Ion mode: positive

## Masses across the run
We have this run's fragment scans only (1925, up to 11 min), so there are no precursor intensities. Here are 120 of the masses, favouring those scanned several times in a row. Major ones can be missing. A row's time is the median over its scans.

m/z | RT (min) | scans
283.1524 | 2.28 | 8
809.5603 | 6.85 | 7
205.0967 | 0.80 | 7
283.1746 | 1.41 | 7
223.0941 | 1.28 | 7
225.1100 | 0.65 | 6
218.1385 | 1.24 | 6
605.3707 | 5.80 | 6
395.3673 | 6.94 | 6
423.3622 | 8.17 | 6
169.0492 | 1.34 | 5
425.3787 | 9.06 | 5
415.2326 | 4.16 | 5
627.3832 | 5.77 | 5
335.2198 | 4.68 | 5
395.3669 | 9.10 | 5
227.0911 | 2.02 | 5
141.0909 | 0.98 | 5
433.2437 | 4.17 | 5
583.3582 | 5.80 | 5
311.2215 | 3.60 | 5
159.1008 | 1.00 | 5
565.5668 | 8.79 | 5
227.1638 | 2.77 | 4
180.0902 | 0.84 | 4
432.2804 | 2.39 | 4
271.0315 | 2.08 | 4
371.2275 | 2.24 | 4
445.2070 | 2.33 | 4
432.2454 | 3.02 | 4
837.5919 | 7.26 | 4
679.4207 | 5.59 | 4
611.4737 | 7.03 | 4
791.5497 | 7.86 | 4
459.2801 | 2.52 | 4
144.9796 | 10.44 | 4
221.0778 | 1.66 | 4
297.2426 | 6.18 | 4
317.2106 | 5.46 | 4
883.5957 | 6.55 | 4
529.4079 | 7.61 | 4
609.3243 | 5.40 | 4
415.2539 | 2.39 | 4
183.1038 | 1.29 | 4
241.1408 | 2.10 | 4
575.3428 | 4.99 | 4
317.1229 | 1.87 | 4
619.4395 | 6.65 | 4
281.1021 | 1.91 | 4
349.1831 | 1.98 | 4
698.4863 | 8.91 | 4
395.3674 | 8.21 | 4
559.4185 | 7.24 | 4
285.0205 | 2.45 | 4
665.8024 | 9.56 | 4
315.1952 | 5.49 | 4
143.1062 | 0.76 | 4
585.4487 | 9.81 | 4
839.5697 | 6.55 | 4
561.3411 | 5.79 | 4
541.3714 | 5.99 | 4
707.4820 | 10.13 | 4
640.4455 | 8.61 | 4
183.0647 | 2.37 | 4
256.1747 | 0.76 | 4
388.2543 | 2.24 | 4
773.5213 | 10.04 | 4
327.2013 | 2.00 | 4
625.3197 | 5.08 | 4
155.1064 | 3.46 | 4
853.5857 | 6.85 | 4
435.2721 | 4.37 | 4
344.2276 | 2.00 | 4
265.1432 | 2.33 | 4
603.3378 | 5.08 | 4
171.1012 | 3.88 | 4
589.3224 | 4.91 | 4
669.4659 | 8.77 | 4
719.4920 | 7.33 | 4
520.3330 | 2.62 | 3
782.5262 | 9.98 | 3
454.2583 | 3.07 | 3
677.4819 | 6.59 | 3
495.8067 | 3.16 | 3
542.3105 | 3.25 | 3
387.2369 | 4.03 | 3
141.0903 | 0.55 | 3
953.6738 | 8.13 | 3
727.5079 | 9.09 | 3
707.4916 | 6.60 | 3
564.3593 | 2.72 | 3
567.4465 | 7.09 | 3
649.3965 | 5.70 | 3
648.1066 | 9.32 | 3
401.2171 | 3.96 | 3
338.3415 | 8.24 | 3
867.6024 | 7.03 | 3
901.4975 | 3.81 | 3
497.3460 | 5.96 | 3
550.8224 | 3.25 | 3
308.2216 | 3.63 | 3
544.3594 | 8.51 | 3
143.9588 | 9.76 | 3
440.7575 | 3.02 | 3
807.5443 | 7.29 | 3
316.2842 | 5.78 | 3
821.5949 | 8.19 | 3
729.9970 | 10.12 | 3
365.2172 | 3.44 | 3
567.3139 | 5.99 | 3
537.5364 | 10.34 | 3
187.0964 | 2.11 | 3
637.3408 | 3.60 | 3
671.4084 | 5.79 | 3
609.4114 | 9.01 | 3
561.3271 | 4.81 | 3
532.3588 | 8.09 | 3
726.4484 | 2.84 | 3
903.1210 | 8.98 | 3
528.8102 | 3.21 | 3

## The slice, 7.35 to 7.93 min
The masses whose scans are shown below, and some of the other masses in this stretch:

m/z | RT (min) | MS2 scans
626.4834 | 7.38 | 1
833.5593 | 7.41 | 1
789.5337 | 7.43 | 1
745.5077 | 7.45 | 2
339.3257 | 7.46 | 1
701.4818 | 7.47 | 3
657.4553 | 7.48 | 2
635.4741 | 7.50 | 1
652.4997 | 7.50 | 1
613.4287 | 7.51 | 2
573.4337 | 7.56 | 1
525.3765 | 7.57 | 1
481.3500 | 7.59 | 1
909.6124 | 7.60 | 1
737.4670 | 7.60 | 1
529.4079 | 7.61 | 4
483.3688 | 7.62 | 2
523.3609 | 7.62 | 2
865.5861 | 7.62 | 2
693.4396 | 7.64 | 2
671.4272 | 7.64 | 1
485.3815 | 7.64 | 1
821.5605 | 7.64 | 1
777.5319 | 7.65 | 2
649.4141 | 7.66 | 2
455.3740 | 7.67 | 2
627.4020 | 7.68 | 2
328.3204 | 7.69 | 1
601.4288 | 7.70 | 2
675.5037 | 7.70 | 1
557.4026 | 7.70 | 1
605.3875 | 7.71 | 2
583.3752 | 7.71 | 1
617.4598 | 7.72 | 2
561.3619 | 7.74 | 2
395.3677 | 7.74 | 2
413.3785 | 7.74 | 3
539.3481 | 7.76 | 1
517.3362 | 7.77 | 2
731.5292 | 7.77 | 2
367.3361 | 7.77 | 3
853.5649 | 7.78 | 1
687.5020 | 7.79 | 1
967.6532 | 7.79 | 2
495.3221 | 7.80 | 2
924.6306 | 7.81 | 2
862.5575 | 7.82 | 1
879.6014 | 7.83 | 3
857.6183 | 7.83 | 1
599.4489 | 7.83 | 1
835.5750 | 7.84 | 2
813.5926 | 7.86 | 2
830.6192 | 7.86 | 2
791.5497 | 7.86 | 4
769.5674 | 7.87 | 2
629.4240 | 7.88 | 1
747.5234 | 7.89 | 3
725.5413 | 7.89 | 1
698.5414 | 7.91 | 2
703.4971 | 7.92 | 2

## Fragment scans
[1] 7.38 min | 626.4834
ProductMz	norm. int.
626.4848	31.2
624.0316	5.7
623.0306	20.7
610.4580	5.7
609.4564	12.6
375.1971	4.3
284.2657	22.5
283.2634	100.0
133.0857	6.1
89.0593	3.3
Likely CCCCCCCCCCCCCCCC(=O)OCCOCCOCCOCCOCCOCCOCCOCCO or a close isomer (C32H64O10, [M+NH4]+). Confidence 0.70. Class: Fatty Acyls.
Peak formulas, by exact mass: 133.0857 C6H13O3+ | 283.2634 C18H35O2+ | 609.4564 C32H65O10+ (loss of NH3) | 626.4848 C32H68NO10+ (precursor)

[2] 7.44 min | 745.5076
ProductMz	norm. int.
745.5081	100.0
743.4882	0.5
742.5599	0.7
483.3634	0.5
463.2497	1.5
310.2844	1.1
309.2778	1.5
Best ion formula, uncertain: C38H74NaO12+. Confidence 0.63.
Peak formulas, by exact mass: 309.2778 C20H37O2+ | 463.2497 C20H40NaO10+ | 483.3634 C26H52NaO6+ | 745.5081 C38H74NaO12+ (precursor)
Chance of each structure for C38H74O12 [M+Na]+: CCCCCCCCC=CCCCCCCCC(=O)OCCOCCOCCOCCOCCOCCOCCOCCOCCOCCO (in silico) (22%) | not listed (78%)

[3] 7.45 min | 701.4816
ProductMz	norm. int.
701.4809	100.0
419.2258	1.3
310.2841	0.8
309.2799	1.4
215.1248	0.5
Best ion formula, uncertain: C36H70NaO11+.

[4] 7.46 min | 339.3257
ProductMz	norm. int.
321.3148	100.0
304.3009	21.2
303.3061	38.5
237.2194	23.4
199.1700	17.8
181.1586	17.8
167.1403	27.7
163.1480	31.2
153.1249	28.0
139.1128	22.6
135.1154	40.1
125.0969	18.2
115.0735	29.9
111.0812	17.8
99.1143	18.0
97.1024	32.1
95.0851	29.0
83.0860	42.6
Ion formula C22H43O2+; adduct and structure open.

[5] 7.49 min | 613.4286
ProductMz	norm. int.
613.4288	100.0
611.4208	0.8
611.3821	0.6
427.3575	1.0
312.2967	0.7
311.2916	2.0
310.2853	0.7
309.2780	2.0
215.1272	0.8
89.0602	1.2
Ion C32H62NaO9+, likely [M+Na]+ of C32H62O9; structure open. Confidence 0.80.
Peak formulas, by exact mass: 215.1272 C11H19O4+ | 309.2780 C20H37O2+ | 427.3575 C29H47O2+ | 613.4288 C32H62NaO9+ (precursor)
Chance of each structure for C32H62O9 [M+Na]+: CCCCCCCCC=CCCCCCCCC(=O)OCCOCCOCCOCCOCCOCCOCCO (in silico) (15%) | CCCCCCCCC=CCCCCCCCCOCCOCC(OCCO)C1OCC(OCCO)C1OCCO (12%) | not listed (73%)

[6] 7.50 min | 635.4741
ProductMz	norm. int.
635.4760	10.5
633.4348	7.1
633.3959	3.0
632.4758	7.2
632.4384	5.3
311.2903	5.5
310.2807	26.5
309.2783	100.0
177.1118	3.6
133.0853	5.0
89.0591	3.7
Tentatively CCCCCCCCC=CCCCCCCCC(=O)OCCOCCOCCOCCOCCOCCOCCOCCO or a related isomer (C34H66O10, [M+H]+). Confidence 0.53.
Peak formulas, by exact mass: 309.2783 C20H37O2+ | 635.4760 C34H67O10+ (precursor)

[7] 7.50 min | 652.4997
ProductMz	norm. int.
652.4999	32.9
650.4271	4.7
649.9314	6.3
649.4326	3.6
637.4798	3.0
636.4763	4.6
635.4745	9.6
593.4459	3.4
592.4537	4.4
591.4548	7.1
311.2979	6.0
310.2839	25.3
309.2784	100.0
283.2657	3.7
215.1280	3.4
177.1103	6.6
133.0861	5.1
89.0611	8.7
Elutes with scan 6, and together they fit one molecule, C34H66O10, as [M+H]+ there and [M+NH4]+ here. Tentatively CCCCCCCCC=CCCCCCCCC(=O)OCCOCCOCCOCCOCCOCCOCCOCCO or a related isomer (C34H66O10, [M+NH4]+). Confidence 0.56. Class: Fatty Acyls.
Peak formulas, by exact mass: 309.2784 C20H37O2+ | 652.4999 C34H70NO10+ (precursor)

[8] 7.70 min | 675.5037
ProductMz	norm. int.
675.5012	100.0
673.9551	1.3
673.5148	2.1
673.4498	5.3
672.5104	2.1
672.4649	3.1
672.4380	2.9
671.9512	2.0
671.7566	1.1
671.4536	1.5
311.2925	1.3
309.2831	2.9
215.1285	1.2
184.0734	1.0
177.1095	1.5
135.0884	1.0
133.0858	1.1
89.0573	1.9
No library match. No confident formula. By mass alone: 133.0858 C6H13O3+.

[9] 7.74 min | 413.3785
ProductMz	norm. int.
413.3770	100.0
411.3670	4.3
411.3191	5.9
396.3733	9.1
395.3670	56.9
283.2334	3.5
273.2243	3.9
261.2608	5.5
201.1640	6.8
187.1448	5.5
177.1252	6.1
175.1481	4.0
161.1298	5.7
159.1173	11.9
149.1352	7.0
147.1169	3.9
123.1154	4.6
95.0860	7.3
Ion C29H49O+, likely [M+H]+ of C29H48O; structure open. Confidence 0.87. Class: Steroids and steroid derivatives.
Peak formulas, by exact mass: 95.0860 C7H11+ | 147.1169 C11H15+ | 159.1173 C12H15+ | 175.1481 C13H19+ | 201.1640 C15H21+ | 395.3670 C29H47+ (loss of H2O) | 413.3770 C29H49O+ (precursor)
Chance of each structure for C29H48O [M+H]+: 24-Methylenelophenol, C=C(CCC(C)C1CCC2C3=CCC4C(C)C(O)CCC4(C)C3CCC21C)C(C)C (13%) | C=C(C)C(CC)CCC(C)C1CCC2C3CC=C4CCCC(O)C4(C)C3CCC12C (6%) | not listed (81%)

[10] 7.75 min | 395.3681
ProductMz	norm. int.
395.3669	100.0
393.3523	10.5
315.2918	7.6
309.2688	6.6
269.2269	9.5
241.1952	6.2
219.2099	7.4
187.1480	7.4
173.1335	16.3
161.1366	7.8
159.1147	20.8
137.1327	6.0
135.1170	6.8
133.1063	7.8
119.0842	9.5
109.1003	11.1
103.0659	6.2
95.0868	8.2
Best ion formula, uncertain: C29H47+. This scan alone may not settle the call.

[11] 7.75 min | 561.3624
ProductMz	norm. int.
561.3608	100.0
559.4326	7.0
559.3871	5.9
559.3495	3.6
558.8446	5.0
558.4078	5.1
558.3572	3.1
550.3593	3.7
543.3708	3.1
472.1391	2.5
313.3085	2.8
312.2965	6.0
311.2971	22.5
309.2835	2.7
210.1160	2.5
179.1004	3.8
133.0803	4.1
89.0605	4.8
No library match. No confident formula.

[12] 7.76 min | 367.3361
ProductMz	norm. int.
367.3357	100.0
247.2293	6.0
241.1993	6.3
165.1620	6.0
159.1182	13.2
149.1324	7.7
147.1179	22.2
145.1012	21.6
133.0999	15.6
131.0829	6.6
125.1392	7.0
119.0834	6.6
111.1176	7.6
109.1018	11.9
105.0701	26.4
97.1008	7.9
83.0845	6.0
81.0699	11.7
Ion formula C27H43+; adduct and structure open.

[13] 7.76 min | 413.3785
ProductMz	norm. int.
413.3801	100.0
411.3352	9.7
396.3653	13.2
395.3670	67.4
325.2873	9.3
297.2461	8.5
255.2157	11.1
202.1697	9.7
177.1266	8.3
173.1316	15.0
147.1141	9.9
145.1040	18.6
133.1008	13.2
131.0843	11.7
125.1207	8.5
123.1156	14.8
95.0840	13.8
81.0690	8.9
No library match. Tentative formulas, best first: C29H49O+, score 0.88. If C29H49O+: assigned ions: 395.3670 C29H47+, 325.2873 C24H37+, 177.1266 C12H17O+, 173.1316 C13H17+, 133.1008 C10H13+, 131.0843 C10H11+, 123.1156 C9H15+, 81.0690 C6H9+. Precursor loses H2O to 395.3670.

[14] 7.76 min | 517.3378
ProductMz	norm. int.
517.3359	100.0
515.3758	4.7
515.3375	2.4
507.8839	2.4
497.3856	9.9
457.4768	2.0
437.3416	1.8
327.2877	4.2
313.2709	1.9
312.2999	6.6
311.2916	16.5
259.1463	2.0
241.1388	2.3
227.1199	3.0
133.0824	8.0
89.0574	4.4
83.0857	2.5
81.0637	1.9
Best ion formula, uncertain: C27H49O9+. This scan alone may not settle the call.

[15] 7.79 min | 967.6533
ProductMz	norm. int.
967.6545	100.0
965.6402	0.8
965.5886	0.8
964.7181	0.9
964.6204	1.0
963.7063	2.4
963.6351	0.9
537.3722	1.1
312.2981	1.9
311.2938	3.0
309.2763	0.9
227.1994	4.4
Best ion formula, uncertain: C48H96NaO17+. This ion alone may not settle the call.

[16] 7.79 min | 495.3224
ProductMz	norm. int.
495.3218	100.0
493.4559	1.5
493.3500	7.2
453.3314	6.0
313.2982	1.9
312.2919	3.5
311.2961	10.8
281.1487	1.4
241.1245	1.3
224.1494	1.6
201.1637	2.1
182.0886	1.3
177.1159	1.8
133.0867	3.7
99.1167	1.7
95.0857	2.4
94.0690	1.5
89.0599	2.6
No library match. No confident formula. By mass alone: 99.1167 C7H15+, 95.0857 C7H11+, 89.0599 C4H9O2+.

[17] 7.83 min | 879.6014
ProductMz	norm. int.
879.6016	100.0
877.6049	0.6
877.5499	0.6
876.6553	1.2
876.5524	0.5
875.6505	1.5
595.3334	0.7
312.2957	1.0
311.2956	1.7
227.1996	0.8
Best ion formula, uncertain: C44H88NaO15+. This ion alone may not settle the call.

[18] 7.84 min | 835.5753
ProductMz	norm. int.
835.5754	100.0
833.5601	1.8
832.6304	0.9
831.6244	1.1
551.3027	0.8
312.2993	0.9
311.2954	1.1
Best ion formula, uncertain: C42H84NaO14+. This ion alone may not settle the call.

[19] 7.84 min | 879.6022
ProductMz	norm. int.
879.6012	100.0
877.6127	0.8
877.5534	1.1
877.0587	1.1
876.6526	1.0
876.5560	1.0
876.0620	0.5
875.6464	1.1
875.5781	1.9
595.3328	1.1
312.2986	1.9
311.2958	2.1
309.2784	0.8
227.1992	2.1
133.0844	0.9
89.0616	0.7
Best ion formula, uncertain: C44H88NaO15+. This ion alone may not settle the call.

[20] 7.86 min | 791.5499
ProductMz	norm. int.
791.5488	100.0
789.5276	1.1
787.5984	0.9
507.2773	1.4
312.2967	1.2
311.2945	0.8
Best ion formula, uncertain: C40H80NaO13+. This ion alone may not settle the call.

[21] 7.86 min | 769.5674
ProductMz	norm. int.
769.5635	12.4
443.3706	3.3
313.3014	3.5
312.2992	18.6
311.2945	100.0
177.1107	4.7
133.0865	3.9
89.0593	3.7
Ion C40H81O13+, likely [M+H]+ of C40H80O13; structure open. This scan alone may not settle the call. Confidence 0.81.
Peak formulas, by exact mass: 177.1107 C8H17O4+ | 311.2945 C20H39O2+ | 769.5635 C40H81O13+ (precursor)
Chance of each structure for C40H80O13 [M+H]+: CCCCCCCCCCCCCCCCCC(=O)OCCOCCOCCOCCOCCOCCOCCOCCOCCOCCOCCO (38%) | not listed (62%)

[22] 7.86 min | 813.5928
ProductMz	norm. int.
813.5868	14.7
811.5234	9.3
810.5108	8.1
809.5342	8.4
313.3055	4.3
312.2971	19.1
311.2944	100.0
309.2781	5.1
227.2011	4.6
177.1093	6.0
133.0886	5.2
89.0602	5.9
Tentatively CCCCCCCCCCCCCCCCCC(=O)OCCOCCOCCOCCOCCOCCOCCOCCOCCOCCOCCOCCO or a related isomer (C42H84O14, [M+H]+). This scan alone may not settle the call. Confidence 0.54.
Peak formulas, by exact mass: 89.0602 C4H9O2+ | 309.2781 C20H37O2+ | 311.2944 C20H39O2+ | 813.5868 C42H85O14+ (precursor)

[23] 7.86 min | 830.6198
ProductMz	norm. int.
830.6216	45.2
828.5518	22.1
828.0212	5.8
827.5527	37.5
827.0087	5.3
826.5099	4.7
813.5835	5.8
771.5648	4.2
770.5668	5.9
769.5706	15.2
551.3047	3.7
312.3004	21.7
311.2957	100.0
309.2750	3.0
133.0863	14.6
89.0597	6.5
Elutes with scan 22, and the two masses fit one molecule, C42H84O14, as [M+H]+ there and [M+NH4]+ here. That would make the ion C42H88NO14+.

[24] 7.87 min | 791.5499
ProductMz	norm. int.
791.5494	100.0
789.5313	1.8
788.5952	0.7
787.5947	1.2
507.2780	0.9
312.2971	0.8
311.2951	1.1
Comes out with scan 21, and together they fit one molecule, C40H80O13, as [M+H]+ there and [M+Na]+ here. The ion is then C40H80NaO13+.

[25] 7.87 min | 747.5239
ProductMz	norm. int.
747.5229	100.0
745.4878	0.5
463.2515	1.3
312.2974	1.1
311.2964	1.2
Best ion formula, uncertain: C38H76NaO12+. This scan alone may not settle the call.

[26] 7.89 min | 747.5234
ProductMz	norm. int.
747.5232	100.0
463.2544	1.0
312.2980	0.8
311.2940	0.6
Best ion formula, uncertain: C38H76NaO12+. This scan alone may not settle the call.

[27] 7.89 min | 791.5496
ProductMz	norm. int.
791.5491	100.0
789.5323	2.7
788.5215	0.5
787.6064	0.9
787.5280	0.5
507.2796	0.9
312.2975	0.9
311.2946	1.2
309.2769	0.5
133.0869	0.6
Comes out with scan 21, and the two masses fit one molecule, C40H80O13, as [M+H]+ there and [M+Na]+ here. The ion is then C40H80NaO13+.

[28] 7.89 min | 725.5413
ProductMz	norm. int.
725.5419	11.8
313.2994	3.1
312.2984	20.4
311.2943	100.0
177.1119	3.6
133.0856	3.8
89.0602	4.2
Tentatively CCCCCCCCCCCCCCCCCC(=O)OCCOCCOCCOCCOCCOCCOCCOCCOCCOCCO or a related isomer (C38H76O12, [M+H]+). Confidence 0.58.
Peak formulas, by exact mass: 89.0602 C4H9O2+ | 311.2943 C20H39O2+ | 725.5419 C38H77O12+ (precursor)

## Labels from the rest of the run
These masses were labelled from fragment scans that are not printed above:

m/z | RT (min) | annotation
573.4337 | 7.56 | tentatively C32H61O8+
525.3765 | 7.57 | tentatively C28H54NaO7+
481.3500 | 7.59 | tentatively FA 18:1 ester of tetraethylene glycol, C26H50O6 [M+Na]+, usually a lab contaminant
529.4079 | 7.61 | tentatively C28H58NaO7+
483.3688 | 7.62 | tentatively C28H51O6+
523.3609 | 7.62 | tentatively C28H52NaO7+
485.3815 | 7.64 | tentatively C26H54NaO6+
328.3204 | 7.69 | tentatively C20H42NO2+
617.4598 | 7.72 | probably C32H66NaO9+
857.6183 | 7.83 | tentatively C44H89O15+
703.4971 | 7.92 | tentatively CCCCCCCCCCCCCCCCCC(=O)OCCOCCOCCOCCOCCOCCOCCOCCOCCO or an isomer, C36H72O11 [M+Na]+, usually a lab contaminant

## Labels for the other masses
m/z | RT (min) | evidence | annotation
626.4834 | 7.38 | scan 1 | likely CCCCCCCCCCCCCCCC(=O)OCCOCCOCCOCCOCCOCCOCCOCCO or an isomer, C32H64O10 [M+NH4]+, usually a lab contaminant
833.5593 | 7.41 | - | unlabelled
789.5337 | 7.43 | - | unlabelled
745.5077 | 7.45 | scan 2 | tentatively C38H74NaO12+
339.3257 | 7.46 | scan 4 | probably C22H43O2+
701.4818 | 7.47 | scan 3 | tentatively C36H70NaO11+
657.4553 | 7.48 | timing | probably [M+Na]+ of the molecule that gives 635.4741 (C34H66O10), usually a lab contaminant
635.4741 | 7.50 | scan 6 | tentatively CCCCCCCCC=CCCCCCCCC(=O)OCCOCCOCCOCCOCCOCCOCCOCCO or an isomer, C34H66O10 [M+H]+, usually a lab contaminant
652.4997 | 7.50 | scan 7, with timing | probably [M+NH4]+ of the molecule that gives 635.4741 (C34H66O10), usually a lab contaminant
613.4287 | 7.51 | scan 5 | probably C32H62O9 [M+Na]+
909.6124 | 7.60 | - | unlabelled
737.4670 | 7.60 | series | likely an ethoxylated polymer, in a series with steps of C2H4O
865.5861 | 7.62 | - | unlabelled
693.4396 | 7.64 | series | likely an ethoxylated polymer, in a series with steps of C2H4O
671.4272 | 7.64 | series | likely an ethoxylated polymer, in a series with steps of C2H4O
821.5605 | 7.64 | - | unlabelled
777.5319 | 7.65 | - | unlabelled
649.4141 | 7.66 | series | likely an ethoxylated polymer, in a series with steps of C2H4O
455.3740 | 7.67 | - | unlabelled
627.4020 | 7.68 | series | likely an ethoxylated polymer, in a series with steps of C2H4O
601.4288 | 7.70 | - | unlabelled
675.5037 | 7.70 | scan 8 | unlabelled
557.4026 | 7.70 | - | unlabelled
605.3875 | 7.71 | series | likely an ethoxylated polymer, in a series with steps of C2H4O
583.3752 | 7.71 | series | likely an ethoxylated polymer, in a series with steps of C2H4O
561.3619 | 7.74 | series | likely an ethoxylated polymer, in a series with steps of C2H4O
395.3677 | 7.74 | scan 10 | tentatively C29H47+
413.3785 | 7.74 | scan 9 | probably C29H48O [M+H]+
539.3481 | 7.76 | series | likely an ethoxylated polymer, in a series with steps of C2H4O
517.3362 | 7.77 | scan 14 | tentatively C27H49O9+, in a PEG-type series, so probably a contaminant
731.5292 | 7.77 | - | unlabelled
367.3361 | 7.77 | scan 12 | probably C27H43+
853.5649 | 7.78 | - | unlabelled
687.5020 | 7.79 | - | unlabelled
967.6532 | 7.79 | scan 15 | tentatively C48H96NaO17+
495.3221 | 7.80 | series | likely an ethoxylated polymer, in a series with steps of C2H4O
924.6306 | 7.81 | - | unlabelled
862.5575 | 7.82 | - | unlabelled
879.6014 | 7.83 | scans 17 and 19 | tentatively C44H88NaO15+
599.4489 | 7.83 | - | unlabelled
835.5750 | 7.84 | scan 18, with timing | probably [M+Na]+ of the molecule that gives 813.5926 (C42H84O14), usually a lab contaminant
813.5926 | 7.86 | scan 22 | tentatively CCCCCCCCCCCCCCCCCC(=O)OCCOCCOCCOCCOCCOCCOCCOCCOCCOCCOCCOCCO or an isomer, C42H84O14 [M+H]+, usually a lab contaminant
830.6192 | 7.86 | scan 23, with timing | probably [M+NH4]+ of the molecule that gives 813.5926 (C42H84O14), usually a lab contaminant
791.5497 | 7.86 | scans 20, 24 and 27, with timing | probably [M+Na]+ of the molecule that gives 769.5674 (C40H80O13)
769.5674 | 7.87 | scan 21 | probably C40H80O13 [M+H]+
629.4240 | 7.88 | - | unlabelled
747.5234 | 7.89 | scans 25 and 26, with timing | probably [M+Na]+ of the molecule that gives 725.5413 (C38H76O12), usually a lab contaminant
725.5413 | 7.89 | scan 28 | tentatively CCCCCCCCCCCCCCCCCC(=O)OCCOCCOCCOCCOCCOCCOCCOCCOCCOCCO or an isomer, C38H76O12 [M+H]+, usually a lab contaminant
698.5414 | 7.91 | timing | probably [M+NH4]+ of the molecule that gives 703.4971 (C36H72O11), usually a lab contaminant

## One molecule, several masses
- At 7.50 min, 3 masses probably come from one molecule, tentatively CCCCCCCCC=CCCCCCCCC(=O)OCCOCCOCCOCCOCCOCCOCCOCCO or an isomer (C34H66O10), usually a lab contaminant: 635.4741 [M+H]+, 657.4553 [M+Na]+ and 652.4997 [M+NH4]+.
- At 7.86 min, 3 masses probably come from one molecule, tentatively CCCCCCCCCCCCCCCCCC(=O)OCCOCCOCCOCCOCCOCCOCCOCCOCCOCCOCCOCCO or an isomer (C42H84O14), usually a lab contaminant: 813.5926 [M+H]+, 835.5750 [M+Na]+ and 830.6192 [M+NH4]+.
- At 7.87 min, 2 masses probably come from one molecule, C40H80O13: 769.5674 [M+H]+ and 791.5497 [M+Na]+.
- At 7.89 min, 2 masses probably come from one molecule, tentatively CCCCCCCCCCCCCCCCCC(=O)OCCOCCOCCOCCOCCOCCOCCOCCOCCOCCO or an isomer (C38H76O12), usually a lab contaminant: 725.5413 [M+H]+ and 747.5234 [M+Na]+.
- At 7.92 min, 2 masses probably come from one molecule, tentatively CCCCCCCCCCCCCCCCCC(=O)OCCOCCOCCOCCOCCOCCOCCOCCOCCO or an isomer (C36H72O11), usually a lab contaminant: 703.4971 [M+Na]+ and 698.5414 [M+NH4]+.